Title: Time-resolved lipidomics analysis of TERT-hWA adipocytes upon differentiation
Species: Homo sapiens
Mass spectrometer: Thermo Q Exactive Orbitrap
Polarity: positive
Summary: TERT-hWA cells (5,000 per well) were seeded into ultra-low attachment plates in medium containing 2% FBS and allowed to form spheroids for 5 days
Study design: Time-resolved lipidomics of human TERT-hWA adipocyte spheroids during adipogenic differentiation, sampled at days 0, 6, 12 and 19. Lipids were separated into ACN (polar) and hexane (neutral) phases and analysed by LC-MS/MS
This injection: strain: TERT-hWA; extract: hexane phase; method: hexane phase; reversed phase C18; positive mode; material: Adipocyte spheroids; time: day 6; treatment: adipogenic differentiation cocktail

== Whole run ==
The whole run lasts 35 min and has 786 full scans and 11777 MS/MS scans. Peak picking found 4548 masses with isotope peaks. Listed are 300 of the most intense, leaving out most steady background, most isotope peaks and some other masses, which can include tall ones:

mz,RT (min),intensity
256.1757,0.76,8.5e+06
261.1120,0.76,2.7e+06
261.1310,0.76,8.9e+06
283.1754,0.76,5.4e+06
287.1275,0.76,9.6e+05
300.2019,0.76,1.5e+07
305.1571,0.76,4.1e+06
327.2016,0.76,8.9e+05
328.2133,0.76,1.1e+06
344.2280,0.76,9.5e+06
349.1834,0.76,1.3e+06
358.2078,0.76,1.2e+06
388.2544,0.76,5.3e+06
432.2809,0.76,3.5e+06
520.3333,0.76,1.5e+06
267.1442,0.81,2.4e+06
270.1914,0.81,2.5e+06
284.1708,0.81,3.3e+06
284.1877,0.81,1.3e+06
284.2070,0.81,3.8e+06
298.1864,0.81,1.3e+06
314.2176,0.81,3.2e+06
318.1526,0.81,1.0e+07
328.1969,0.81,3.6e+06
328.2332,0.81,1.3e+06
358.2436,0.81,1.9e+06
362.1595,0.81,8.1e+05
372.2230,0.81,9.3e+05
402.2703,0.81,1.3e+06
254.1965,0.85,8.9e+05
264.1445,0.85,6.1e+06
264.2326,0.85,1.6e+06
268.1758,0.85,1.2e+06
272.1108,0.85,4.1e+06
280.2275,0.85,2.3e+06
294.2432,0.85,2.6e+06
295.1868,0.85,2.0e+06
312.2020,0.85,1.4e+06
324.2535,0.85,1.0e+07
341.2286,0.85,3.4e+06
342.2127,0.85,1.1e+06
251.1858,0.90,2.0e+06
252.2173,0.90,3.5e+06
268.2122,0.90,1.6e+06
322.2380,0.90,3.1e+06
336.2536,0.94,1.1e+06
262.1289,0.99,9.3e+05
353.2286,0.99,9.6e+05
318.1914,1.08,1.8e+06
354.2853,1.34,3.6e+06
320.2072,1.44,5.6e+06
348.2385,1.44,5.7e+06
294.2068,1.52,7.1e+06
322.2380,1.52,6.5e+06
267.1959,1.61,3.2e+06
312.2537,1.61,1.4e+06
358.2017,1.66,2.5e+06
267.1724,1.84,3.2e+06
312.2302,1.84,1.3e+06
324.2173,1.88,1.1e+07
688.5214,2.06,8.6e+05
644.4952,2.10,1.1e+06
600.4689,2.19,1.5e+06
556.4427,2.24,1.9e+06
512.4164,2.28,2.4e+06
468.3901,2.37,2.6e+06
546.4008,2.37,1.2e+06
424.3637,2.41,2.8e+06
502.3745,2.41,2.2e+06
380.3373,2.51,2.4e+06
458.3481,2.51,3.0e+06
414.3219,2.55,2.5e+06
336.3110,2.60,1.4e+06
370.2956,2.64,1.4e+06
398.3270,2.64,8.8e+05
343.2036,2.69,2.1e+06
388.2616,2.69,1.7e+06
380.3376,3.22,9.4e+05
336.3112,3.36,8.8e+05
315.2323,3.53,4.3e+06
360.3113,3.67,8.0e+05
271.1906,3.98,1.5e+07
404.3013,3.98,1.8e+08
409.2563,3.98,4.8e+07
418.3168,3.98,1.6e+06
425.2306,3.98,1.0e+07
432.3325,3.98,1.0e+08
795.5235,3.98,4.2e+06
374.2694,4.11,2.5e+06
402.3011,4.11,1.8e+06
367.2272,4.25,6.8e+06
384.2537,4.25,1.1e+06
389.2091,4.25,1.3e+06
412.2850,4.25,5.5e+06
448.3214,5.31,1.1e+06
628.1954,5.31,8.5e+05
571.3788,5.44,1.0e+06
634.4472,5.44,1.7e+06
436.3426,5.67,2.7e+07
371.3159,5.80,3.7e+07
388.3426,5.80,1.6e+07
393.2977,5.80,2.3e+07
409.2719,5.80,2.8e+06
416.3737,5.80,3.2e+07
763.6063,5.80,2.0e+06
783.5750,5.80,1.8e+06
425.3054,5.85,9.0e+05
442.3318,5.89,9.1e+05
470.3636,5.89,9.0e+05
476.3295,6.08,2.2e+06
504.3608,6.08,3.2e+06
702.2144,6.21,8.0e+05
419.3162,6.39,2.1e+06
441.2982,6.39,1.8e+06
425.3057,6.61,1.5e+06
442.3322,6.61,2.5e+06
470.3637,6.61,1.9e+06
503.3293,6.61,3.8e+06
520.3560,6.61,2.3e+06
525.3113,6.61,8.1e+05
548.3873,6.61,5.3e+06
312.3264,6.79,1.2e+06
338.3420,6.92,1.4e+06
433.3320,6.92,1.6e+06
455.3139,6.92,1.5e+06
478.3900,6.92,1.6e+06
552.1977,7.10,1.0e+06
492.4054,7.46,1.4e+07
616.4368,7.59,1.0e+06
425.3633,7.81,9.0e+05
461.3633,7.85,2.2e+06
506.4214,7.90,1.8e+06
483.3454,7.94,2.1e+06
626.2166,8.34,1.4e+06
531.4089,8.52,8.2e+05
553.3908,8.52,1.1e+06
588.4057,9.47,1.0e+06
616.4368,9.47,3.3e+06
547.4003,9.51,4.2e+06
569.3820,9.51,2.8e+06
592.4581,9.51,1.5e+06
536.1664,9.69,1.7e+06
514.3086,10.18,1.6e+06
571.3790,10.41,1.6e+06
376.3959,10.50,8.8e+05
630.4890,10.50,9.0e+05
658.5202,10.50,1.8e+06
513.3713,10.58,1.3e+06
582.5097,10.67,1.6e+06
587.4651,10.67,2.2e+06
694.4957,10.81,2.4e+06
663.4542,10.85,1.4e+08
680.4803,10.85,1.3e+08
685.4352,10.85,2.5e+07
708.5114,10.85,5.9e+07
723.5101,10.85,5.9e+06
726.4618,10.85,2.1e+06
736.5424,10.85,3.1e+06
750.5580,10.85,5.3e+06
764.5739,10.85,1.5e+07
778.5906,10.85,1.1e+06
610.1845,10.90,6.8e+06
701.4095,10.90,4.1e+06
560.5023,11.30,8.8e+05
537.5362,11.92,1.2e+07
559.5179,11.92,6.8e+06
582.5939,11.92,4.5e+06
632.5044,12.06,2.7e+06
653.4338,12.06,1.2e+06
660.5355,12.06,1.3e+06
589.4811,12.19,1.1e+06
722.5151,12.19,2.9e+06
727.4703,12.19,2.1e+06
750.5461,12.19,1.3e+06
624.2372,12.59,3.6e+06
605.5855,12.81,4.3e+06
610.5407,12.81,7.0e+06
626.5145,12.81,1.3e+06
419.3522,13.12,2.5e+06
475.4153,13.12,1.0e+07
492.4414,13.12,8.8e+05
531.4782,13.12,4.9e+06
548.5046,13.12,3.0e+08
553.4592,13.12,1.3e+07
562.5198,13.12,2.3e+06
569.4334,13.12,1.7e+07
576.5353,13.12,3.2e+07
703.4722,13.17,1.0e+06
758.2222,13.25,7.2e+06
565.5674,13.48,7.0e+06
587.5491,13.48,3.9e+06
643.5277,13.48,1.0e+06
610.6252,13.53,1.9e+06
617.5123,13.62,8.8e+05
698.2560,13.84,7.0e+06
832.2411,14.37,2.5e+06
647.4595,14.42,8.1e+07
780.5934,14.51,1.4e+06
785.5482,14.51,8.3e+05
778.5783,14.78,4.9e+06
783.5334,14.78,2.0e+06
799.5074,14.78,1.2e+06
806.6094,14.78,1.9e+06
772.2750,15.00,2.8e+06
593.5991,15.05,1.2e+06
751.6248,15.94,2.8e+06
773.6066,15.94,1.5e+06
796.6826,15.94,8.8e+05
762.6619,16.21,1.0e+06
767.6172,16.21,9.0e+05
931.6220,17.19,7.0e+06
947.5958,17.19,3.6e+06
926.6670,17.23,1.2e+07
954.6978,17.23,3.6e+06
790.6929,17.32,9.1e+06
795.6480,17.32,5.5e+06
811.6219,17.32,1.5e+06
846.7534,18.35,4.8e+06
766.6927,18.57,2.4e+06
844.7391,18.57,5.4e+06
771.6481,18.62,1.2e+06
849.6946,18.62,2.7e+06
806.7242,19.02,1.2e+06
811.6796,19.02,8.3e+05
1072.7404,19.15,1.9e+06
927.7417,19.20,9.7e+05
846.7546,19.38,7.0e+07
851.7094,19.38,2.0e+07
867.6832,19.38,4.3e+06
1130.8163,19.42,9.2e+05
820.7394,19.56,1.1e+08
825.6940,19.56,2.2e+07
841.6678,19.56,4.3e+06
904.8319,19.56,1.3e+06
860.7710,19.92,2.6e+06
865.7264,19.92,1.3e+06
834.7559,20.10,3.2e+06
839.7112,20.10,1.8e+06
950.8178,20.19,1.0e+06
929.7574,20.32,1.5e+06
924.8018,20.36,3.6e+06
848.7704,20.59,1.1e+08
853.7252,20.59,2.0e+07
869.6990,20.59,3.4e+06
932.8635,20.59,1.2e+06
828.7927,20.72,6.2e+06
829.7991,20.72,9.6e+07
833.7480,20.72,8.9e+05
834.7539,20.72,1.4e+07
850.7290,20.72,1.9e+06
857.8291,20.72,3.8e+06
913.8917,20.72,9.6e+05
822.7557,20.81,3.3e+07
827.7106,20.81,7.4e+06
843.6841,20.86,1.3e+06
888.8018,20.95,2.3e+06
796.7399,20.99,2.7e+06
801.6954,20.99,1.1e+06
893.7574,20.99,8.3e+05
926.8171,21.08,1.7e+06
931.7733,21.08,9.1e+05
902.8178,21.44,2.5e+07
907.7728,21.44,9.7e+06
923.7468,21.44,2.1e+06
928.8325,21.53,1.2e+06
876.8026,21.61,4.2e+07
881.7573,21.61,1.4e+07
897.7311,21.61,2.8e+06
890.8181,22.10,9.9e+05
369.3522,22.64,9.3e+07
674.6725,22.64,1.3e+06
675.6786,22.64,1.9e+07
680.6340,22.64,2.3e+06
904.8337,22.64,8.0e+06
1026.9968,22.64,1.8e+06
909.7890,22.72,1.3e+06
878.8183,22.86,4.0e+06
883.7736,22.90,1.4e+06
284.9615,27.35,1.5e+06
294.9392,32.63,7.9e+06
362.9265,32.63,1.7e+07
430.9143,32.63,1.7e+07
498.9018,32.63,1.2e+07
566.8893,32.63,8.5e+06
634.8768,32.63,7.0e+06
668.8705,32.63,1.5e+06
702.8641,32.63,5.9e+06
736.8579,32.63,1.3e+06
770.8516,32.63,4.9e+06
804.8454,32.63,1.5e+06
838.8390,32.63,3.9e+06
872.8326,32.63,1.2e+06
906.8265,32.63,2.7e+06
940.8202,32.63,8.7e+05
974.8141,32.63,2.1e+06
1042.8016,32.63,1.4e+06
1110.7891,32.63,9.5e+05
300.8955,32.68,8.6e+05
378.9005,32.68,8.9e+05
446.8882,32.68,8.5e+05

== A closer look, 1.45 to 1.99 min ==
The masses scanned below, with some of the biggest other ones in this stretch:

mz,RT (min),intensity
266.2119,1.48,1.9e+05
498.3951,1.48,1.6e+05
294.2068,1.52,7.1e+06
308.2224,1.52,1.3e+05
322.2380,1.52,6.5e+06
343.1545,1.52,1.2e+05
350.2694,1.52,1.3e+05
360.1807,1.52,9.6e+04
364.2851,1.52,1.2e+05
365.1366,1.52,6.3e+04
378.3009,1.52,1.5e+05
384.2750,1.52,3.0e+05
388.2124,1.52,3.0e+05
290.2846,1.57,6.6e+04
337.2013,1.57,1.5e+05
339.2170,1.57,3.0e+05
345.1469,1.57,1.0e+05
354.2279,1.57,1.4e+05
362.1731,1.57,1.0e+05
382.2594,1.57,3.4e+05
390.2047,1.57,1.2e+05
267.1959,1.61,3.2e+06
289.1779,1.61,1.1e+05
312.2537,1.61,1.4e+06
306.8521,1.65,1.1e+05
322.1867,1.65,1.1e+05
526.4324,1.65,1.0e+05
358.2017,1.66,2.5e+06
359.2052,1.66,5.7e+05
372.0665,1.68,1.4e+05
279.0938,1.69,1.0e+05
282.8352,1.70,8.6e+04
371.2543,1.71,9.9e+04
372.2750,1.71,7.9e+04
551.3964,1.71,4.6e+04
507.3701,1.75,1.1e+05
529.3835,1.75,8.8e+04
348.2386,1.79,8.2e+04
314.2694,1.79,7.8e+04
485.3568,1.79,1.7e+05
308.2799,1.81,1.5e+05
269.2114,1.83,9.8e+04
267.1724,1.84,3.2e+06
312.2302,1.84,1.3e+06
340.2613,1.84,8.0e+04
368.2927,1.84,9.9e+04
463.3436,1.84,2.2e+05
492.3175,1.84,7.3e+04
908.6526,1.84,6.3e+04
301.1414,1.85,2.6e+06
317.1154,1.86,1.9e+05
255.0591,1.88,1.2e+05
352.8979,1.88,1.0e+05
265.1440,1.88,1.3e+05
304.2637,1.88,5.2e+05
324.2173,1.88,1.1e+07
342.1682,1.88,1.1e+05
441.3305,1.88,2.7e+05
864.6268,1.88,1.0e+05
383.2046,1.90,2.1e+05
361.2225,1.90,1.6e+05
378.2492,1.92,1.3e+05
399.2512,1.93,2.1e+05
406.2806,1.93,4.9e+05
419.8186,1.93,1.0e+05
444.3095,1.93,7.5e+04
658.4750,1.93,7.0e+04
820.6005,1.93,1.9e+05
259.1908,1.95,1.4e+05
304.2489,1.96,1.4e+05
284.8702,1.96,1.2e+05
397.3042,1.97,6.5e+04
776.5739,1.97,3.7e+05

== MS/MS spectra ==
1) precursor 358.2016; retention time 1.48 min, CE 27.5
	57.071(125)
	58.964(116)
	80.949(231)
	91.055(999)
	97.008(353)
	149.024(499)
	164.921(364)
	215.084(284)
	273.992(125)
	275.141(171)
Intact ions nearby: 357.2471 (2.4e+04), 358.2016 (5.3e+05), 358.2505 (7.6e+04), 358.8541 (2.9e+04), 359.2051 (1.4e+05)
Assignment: Best ion formula, uncertain: C21H28NO4+. This scan alone may not settle the call.

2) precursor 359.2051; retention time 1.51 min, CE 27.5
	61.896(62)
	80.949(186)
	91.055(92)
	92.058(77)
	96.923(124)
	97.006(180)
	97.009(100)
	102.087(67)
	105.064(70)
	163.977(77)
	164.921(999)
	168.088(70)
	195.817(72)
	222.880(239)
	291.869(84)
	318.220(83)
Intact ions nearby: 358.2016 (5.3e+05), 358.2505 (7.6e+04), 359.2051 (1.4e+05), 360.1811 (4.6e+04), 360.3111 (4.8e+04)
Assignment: Best ion formula, uncertain: C21H28NO4+. The selected precursor is its M+1 isotope peak.

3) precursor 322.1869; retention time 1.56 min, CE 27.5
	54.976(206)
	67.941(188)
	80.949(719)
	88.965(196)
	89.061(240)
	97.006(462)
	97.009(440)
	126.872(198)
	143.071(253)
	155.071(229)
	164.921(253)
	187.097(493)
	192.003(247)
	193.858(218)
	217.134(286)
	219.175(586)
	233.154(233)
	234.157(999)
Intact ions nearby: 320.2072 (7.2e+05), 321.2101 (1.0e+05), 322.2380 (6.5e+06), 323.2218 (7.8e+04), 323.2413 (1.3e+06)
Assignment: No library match. No confident formula. By mass alone: 143.071 C7H11O3+, 89.061 C4H9O2+. Possible markers: 89.061 (polyethylene glycol unit). The spectrum may be mixed.

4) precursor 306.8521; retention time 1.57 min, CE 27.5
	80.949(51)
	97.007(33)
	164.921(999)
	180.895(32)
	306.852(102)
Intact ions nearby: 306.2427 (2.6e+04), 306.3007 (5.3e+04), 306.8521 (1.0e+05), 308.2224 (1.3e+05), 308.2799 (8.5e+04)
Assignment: Likely inorganic or metal-containing ion. Estimated probability 0.80.

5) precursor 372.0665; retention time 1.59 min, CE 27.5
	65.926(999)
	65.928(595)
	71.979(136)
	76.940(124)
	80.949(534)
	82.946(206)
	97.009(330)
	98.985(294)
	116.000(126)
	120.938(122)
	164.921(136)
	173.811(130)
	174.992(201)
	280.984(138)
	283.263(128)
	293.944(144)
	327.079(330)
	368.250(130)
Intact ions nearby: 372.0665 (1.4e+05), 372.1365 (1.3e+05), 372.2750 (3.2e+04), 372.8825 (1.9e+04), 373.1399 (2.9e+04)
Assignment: Likely inorganic or metal-containing ion. Estimated probability 0.65. The spectrum may be mixed.

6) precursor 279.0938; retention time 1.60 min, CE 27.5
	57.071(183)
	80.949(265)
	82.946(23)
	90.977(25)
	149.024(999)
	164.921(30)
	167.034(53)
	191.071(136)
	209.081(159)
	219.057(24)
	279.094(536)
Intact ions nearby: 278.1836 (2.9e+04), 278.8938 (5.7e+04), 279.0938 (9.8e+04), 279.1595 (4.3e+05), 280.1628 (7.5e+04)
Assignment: Best ion formula, uncertain: C18H16OP+. This spectrum alone may not be enough to confirm it. Some main peaks are unassigned, so the spectrum may be mixed. The spectrum may be mixed.

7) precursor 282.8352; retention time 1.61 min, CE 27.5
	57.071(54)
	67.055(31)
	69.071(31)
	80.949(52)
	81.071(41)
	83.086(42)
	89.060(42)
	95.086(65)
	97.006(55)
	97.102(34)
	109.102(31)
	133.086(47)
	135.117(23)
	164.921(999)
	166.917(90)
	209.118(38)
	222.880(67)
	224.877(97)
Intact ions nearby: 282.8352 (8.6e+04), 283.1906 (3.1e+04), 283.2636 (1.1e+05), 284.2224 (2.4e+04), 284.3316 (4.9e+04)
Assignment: Likely inorganic or metal-containing ion. Estimated probability 0.80. The spectrum may be mixed.

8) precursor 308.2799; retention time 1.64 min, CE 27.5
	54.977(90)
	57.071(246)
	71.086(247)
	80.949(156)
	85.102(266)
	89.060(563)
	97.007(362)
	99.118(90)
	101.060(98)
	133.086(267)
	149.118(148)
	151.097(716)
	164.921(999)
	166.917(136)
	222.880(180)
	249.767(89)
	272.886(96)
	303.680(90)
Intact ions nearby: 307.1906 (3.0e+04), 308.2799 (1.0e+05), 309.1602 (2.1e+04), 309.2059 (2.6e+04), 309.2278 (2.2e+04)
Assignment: C16H38NO4+; most likely C16H34O4 as [M+NH4]+. No structure assigned. Estimated probability 0.85.
Peak assignments: 57.071 = C4H9+ | 71.086 = C5H11+ | 85.102 = C6H13+ | 99.118 = C7H15+ | 101.060 = C5H9O2+ | 149.118 = C7H17O3+ | 151.097 = C6H15O4+
Possible structures for C16H34O4 [M+NH4]+ (probability): 2-[2-(2-decoxyethoxy)ethoxy]ethanol, CCCCCCCCCCOCCOCCOCCO: 21% | 2-[2-(2-decan-2-yloxyethoxy)ethoxy]ethanol, CCCCCCCCC(C)OCCOCCOCCO: 16% | 2-[2-[2-(3-methylnonoxy)ethoxy]ethoxy]ethanol, CCCCCCC(C)CCOCCOCCOCCO: 3% | 2-[2-(2-decan-3-yloxyethoxy)ethoxy]ethanol, CCCCCCCC(CC)OCCOCCOCCO: 3% | other: 57%

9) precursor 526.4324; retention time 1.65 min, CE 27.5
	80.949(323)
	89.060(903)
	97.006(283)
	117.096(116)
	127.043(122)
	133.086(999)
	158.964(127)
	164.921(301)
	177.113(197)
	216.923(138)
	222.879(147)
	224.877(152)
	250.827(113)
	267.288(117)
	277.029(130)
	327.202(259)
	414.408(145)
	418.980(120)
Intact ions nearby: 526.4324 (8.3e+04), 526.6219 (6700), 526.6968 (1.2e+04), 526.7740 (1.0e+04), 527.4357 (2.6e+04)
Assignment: C27H60NO8+; most likely C27H56O8 as [M+NH4]+. No structure assigned.

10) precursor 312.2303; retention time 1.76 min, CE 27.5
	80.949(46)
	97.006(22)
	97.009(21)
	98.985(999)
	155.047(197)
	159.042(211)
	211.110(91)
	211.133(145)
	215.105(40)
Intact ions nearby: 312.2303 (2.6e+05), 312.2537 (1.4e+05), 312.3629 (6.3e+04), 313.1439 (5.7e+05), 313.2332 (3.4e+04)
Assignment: Best ion formula, uncertain: C14H35NO4P+. Estimated probability 0.72. Class: Organic phosphoric acids and derivatives.
Peak assignments: 98.985 = H4O4P+ | 155.047 = C4H12O4P+ | 211.110 = C8H20O4P+
Possible structures for C14H31O4P [M+NH4]+ (probability): dibutyl hexyl phosphate, CCCCCCOP(=O)(OCCCC)OCCCC: 11% | butyl ethyl octyl phosphate, CCCCCCCCOP(=O)(OCC)OCCCC: 4% | other: 85%

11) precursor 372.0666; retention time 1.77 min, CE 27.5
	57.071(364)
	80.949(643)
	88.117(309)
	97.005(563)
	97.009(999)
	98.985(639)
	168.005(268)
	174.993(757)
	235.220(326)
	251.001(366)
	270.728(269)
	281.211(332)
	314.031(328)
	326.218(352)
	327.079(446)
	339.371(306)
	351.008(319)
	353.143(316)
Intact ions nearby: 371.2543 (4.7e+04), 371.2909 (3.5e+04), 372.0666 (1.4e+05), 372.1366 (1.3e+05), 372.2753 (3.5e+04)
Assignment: Likely inorganic or metal-containing ion. This scan alone may not settle the call. Estimated probability 0.78. The spectrum may be mixed.

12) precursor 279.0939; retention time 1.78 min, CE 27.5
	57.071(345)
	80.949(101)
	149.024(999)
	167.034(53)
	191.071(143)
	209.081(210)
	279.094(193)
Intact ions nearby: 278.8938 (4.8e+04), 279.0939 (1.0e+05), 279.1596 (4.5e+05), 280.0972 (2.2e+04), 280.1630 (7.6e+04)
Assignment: Best ion formula, uncertain: C18H16OP+. This spectrum alone may not be enough to confirm it. Some main peaks are unassigned, so the spectrum may be mixed. The spectrum may be mixed.

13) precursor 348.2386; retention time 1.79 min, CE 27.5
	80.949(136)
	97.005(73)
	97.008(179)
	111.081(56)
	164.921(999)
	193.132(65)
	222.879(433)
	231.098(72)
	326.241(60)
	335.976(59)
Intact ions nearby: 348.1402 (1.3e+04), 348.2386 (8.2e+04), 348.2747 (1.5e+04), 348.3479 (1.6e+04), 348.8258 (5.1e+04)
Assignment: Best ion formula, uncertain: C17H34NO6+. This spectrum alone may not be enough to confirm it. Some main peaks are unassigned, so the spectrum may be mixed. The spectrum may be mixed.

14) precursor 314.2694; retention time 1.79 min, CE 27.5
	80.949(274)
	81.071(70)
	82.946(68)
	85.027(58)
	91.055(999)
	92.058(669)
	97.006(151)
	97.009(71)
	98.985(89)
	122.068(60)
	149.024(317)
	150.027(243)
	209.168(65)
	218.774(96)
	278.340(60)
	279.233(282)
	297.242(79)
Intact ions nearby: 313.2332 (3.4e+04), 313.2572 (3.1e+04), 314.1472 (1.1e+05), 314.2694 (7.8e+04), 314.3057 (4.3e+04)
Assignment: Tentatively the lipid FA 18:2;O (C18H32O3, [M+NH4]+). The spectrum may be mixed.

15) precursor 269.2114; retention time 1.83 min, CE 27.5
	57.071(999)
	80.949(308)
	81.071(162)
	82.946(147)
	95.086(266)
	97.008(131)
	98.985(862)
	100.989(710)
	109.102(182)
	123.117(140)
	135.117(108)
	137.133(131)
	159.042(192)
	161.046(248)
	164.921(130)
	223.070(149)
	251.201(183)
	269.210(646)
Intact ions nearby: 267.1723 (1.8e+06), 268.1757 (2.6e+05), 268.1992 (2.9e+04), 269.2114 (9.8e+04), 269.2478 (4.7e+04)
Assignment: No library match. No confident formula. By mass alone: 137.133 C10H17+, 135.117 C10H15+, 123.117 C9H15+, 109.102 C8H13+, 95.086 C7H11+, 81.071 C6H9+. The spectrum may be mixed.

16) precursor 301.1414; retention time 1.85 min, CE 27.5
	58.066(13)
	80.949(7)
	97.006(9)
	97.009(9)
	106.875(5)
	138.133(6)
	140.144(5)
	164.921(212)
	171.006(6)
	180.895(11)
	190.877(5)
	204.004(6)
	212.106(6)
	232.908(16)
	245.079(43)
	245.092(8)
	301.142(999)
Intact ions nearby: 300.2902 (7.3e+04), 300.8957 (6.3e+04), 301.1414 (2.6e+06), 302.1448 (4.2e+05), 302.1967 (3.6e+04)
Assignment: Composition C16H22NaO4+; not identified further. This ion alone may not settle the call.

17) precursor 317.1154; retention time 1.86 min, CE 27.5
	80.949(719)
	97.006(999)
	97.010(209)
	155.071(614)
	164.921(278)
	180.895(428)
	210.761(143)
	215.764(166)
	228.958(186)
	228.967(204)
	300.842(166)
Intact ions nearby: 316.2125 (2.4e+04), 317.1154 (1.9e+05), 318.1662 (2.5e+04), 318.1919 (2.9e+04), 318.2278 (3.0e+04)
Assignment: Composition C16H22KO4+; not identified further. This ion alone may not settle the call. Some main peaks are unassigned, so the spectrum may be mixed.

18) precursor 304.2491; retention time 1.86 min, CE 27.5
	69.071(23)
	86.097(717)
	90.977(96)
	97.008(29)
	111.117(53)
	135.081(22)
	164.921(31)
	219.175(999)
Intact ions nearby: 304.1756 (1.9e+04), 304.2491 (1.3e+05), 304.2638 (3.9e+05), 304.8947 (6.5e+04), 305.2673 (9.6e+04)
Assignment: Best ion formula, uncertain: C16H34NO4+. This scan alone may not settle the call. Estimated probability 0.85. The spectrum may be mixed.
Peak assignments: 111.117 = C8H15+ | 219.175 = C15H23O+

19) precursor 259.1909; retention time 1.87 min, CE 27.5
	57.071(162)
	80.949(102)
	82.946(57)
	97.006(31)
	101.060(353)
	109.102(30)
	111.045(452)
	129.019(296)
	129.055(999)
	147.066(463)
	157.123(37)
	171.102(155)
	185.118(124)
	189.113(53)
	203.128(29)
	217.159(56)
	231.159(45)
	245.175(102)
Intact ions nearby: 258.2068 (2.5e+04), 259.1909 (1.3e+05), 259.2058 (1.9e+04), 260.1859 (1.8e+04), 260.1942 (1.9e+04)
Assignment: C14H27O4+; most likely C14H26O4 as [M+H]+. No structure assigned. Estimated probability 0.99. Class: Fatty Acyls.
Peak assignments: 57.071 = C4H9+ | 101.060 = C5H9O2+ | 111.045 = C6H7O2+ | 129.055 = C6H9O3+ | 147.066 = C6H11O4+ | 171.102 = C9H15O3+ (loss of C5H12O) | 185.118 = C10H17O3+ (loss of C4H10O) | 189.113 = C9H17O4+ (loss of C5H10) | 231.159 = C12H23O4+ (loss of C2H4) | 245.175 = C13H25O4+ (loss of CH2)

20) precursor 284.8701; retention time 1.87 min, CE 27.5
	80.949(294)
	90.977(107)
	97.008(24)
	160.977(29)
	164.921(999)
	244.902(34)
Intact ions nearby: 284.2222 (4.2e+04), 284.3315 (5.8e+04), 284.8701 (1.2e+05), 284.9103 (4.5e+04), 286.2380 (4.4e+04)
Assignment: Likely inorganic or metal-containing ion. Estimated probability 0.80. The spectrum may be mixed.

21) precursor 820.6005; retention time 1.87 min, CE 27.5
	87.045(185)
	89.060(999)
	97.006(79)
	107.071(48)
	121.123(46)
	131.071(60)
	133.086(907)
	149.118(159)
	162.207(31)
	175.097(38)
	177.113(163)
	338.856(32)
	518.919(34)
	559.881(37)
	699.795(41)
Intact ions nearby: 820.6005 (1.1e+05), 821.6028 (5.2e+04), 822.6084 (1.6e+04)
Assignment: Best ion formula, uncertain: C40H86NO15+. Estimated probability 0.67.
Peak assignments: 87.045 = C4H7O2+ | 89.060 = C4H9O2+ | 107.071 = C4H11O3+ | 131.071 = C6H11O3+ | 133.086 = C6H13O3+ | 149.118 = C7H17O3+ | 177.113 = C8H17O4+
Possible structures for C40H82O15 [M+NH4]+ (probability): CCCCCCCCCCCCOCCOCCOCCOCCOCCOCCOCCOCCOCCOCCOCCOCCOCCOCCO: 50% | other: 50%

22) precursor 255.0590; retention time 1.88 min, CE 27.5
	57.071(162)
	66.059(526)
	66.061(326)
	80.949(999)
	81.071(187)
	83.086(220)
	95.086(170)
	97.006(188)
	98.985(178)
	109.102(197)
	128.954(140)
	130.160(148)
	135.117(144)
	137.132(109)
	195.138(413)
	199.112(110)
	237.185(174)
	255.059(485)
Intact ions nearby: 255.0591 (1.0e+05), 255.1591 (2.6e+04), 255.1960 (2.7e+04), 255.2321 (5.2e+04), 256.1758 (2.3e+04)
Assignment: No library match. No confident formula. The spectrum may be mixed.

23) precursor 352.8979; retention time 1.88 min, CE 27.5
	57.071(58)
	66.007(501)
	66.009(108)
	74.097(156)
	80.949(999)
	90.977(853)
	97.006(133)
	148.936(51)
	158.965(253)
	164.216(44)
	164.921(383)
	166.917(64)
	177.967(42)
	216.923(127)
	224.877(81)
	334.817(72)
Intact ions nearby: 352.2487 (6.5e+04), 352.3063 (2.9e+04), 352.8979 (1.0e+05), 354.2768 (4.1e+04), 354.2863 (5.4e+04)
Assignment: Likely inorganic or metal-containing ion. Estimated probability 0.80.

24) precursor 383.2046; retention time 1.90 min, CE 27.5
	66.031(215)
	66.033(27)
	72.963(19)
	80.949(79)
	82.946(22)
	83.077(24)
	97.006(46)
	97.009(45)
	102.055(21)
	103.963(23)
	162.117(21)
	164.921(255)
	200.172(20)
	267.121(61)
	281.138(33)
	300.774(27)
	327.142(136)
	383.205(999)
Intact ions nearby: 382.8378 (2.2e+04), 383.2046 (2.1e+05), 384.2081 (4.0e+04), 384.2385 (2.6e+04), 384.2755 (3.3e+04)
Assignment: Composition C18H32NaO7+; not identified further.

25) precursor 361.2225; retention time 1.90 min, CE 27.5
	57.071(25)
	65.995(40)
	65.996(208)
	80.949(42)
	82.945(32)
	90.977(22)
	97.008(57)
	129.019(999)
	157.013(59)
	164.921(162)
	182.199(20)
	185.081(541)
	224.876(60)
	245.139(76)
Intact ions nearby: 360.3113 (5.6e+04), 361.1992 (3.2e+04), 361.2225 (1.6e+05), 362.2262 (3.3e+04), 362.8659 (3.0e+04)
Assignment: Likely Tributyl citrate, CCCCOC(=O)CC(O)(CC(=O)OCCCC)C(=O)OCCCC (C18H32O7, [M+H]+). Estimated probability 0.80.
Peak assignments: 129.019 = C5H5O4+ | 157.013 = C6H5O5+ | 185.081 = C9H13O4+ | 245.139 = C12H21O5+ (*C(O)(CC(=O)OCCCC)C(=O)OCCCC)
Possible structures for C18H32O7 [M+H]+ (probability): Tributyl citrate, CCCCOC(=O)CC(O)(CC(=O)OCCCC)C(=O)OCCCC: 80% | tris(2-methylpropyl) 2-hydroxypropane-1,2,3-tricarboxylate, CC(C)COC(=O)CC(O)(CC(=O)OCC(C)C)C(=O)OCC(C)C: 5% | other: 15%

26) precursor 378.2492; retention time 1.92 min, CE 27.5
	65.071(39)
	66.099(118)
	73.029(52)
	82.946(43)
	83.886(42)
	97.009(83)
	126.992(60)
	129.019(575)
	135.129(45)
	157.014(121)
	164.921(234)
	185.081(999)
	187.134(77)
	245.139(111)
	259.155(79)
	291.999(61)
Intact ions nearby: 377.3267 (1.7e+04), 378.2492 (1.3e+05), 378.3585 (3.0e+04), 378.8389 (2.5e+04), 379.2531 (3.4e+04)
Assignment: Likely Tributyl citrate, CCCCOC(=O)CC(O)(CC(=O)OCCCC)C(=O)OCCCC (C18H32O7, [M+NH4]+). Estimated probability 0.70. Class: Carboxylic acids and derivatives.
Peak assignments: 73.029 = C3H5O2+ | 129.019 = C5H5O4+ | 157.014 = C6H5O5+ | 185.081 = C9H13O4+ | 187.134 = C10H19O3+ | 245.139 = C12H21O5+ (*C(O)(CC(=O)OCCCC)C(=O)OCCCC) | 259.155 = C13H23O5+
Possible structures for C18H32O7 [M+NH4]+ (probability): Tributyl citrate, CCCCOC(=O)CC(O)(CC(=O)OCCCC)C(=O)OCCCC: 70% | tris(2-methylpropyl) 2-hydroxypropane-1,2,3-tricarboxylate, CC(C)COC(=O)CC(O)(CC(=O)OCC(C)C)C(=O)OCC(C)C: 5% | dibutyl 2-(1-butylperoxyethenyl)-2-hydroxybutanedioate, C=C(OOCCCC)C(O)(CC(=O)OCCCC)C(=O)OCCCC: 3% | other: 22%

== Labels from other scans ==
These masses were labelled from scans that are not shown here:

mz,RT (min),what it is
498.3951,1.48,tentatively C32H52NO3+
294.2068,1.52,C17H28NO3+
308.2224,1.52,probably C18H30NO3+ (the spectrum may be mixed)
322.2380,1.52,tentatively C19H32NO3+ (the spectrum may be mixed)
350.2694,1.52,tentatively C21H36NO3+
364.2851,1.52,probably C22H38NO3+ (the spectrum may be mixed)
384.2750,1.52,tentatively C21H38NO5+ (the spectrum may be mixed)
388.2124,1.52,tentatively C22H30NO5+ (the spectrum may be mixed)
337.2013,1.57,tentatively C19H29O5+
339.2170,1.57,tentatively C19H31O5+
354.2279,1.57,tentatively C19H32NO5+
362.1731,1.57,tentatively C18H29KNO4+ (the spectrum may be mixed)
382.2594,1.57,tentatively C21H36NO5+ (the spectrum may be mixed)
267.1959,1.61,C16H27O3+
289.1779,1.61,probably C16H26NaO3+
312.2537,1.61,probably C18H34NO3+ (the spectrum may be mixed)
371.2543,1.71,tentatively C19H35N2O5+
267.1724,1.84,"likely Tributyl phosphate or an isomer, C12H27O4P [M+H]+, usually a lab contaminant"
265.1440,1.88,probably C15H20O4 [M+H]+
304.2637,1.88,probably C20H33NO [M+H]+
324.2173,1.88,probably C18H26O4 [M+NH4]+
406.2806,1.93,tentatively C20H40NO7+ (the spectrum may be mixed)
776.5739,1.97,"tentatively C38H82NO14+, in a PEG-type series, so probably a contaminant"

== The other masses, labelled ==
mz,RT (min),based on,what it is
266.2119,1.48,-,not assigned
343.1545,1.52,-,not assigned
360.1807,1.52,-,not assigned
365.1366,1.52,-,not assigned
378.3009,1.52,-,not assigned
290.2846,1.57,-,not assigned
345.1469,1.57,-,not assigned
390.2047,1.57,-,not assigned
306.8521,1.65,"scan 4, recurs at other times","probably an inorganic or metal-containing ion (perhaps background, or a peak's tail)"
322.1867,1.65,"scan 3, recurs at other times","not assigned (perhaps background, or a peak's tail)"
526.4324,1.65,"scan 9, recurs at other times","probably C27H56O8 [M+NH4]+ (perhaps background, or a peak's tail)"
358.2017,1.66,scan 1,tentatively C21H28NO4+
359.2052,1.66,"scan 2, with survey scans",probably an isotope peak of 358.2017
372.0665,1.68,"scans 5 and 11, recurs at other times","probably an inorganic or metal-containing ion (perhaps background, or a peak's tail)"
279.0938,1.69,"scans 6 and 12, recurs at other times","tentatively C18H16OP+ (the spectrum may be mixed) (perhaps background, or a peak's tail)"
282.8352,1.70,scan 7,probably an inorganic or metal-containing ion
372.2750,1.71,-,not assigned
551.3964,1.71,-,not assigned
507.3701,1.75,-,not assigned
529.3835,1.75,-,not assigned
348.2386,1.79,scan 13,tentatively C17H34NO6+ (the spectrum may be mixed)
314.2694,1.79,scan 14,"tentatively FA 18:2;O, C18H32O3 [M+NH4]+ (the spectrum may be mixed)"
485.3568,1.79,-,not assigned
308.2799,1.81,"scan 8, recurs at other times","probably C16H34O4 [M+NH4]+ (perhaps background, or a peak's tail)"
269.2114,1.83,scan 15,not assigned
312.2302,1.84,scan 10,tentatively C14H35NO4P+
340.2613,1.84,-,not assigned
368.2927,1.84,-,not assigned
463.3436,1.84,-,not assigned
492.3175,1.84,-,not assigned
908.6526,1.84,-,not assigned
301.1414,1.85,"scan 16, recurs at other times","probably C16H22NaO4+ (perhaps background, or a peak's tail)"
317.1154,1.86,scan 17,probably C16H22KO4+ (the spectrum may be mixed)
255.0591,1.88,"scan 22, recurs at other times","not assigned (perhaps background, or a peak's tail)"
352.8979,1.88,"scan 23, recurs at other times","probably an inorganic or metal-containing ion (perhaps background, or a peak's tail)"
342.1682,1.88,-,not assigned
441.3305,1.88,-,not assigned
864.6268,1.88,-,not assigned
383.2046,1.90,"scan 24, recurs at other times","probably C18H32NaO7+ (perhaps background, or a peak's tail)"
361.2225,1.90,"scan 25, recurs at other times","likely Tributyl citrate, C18H32O7 [M+H]+, usually a lab contaminant (perhaps background, or a peak's tail)"
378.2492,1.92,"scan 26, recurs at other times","likely Tributyl citrate, C18H32O7 [M+NH4]+, usually a lab contaminant (perhaps background, or a peak's tail)"
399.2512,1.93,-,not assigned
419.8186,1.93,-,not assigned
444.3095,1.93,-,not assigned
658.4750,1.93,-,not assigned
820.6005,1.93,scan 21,"tentatively C40H86NO15+, in a PEG-type series, so probably a contaminant"
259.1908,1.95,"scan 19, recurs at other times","probably C14H26O4 [M+H]+ (perhaps background, or a peak's tail)"
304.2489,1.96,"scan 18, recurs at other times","tentatively C16H34NO4+ (the spectrum may be mixed) (perhaps background, or a peak's tail)"
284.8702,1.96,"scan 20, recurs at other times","probably an inorganic or metal-containing ion (perhaps background, or a peak's tail)"
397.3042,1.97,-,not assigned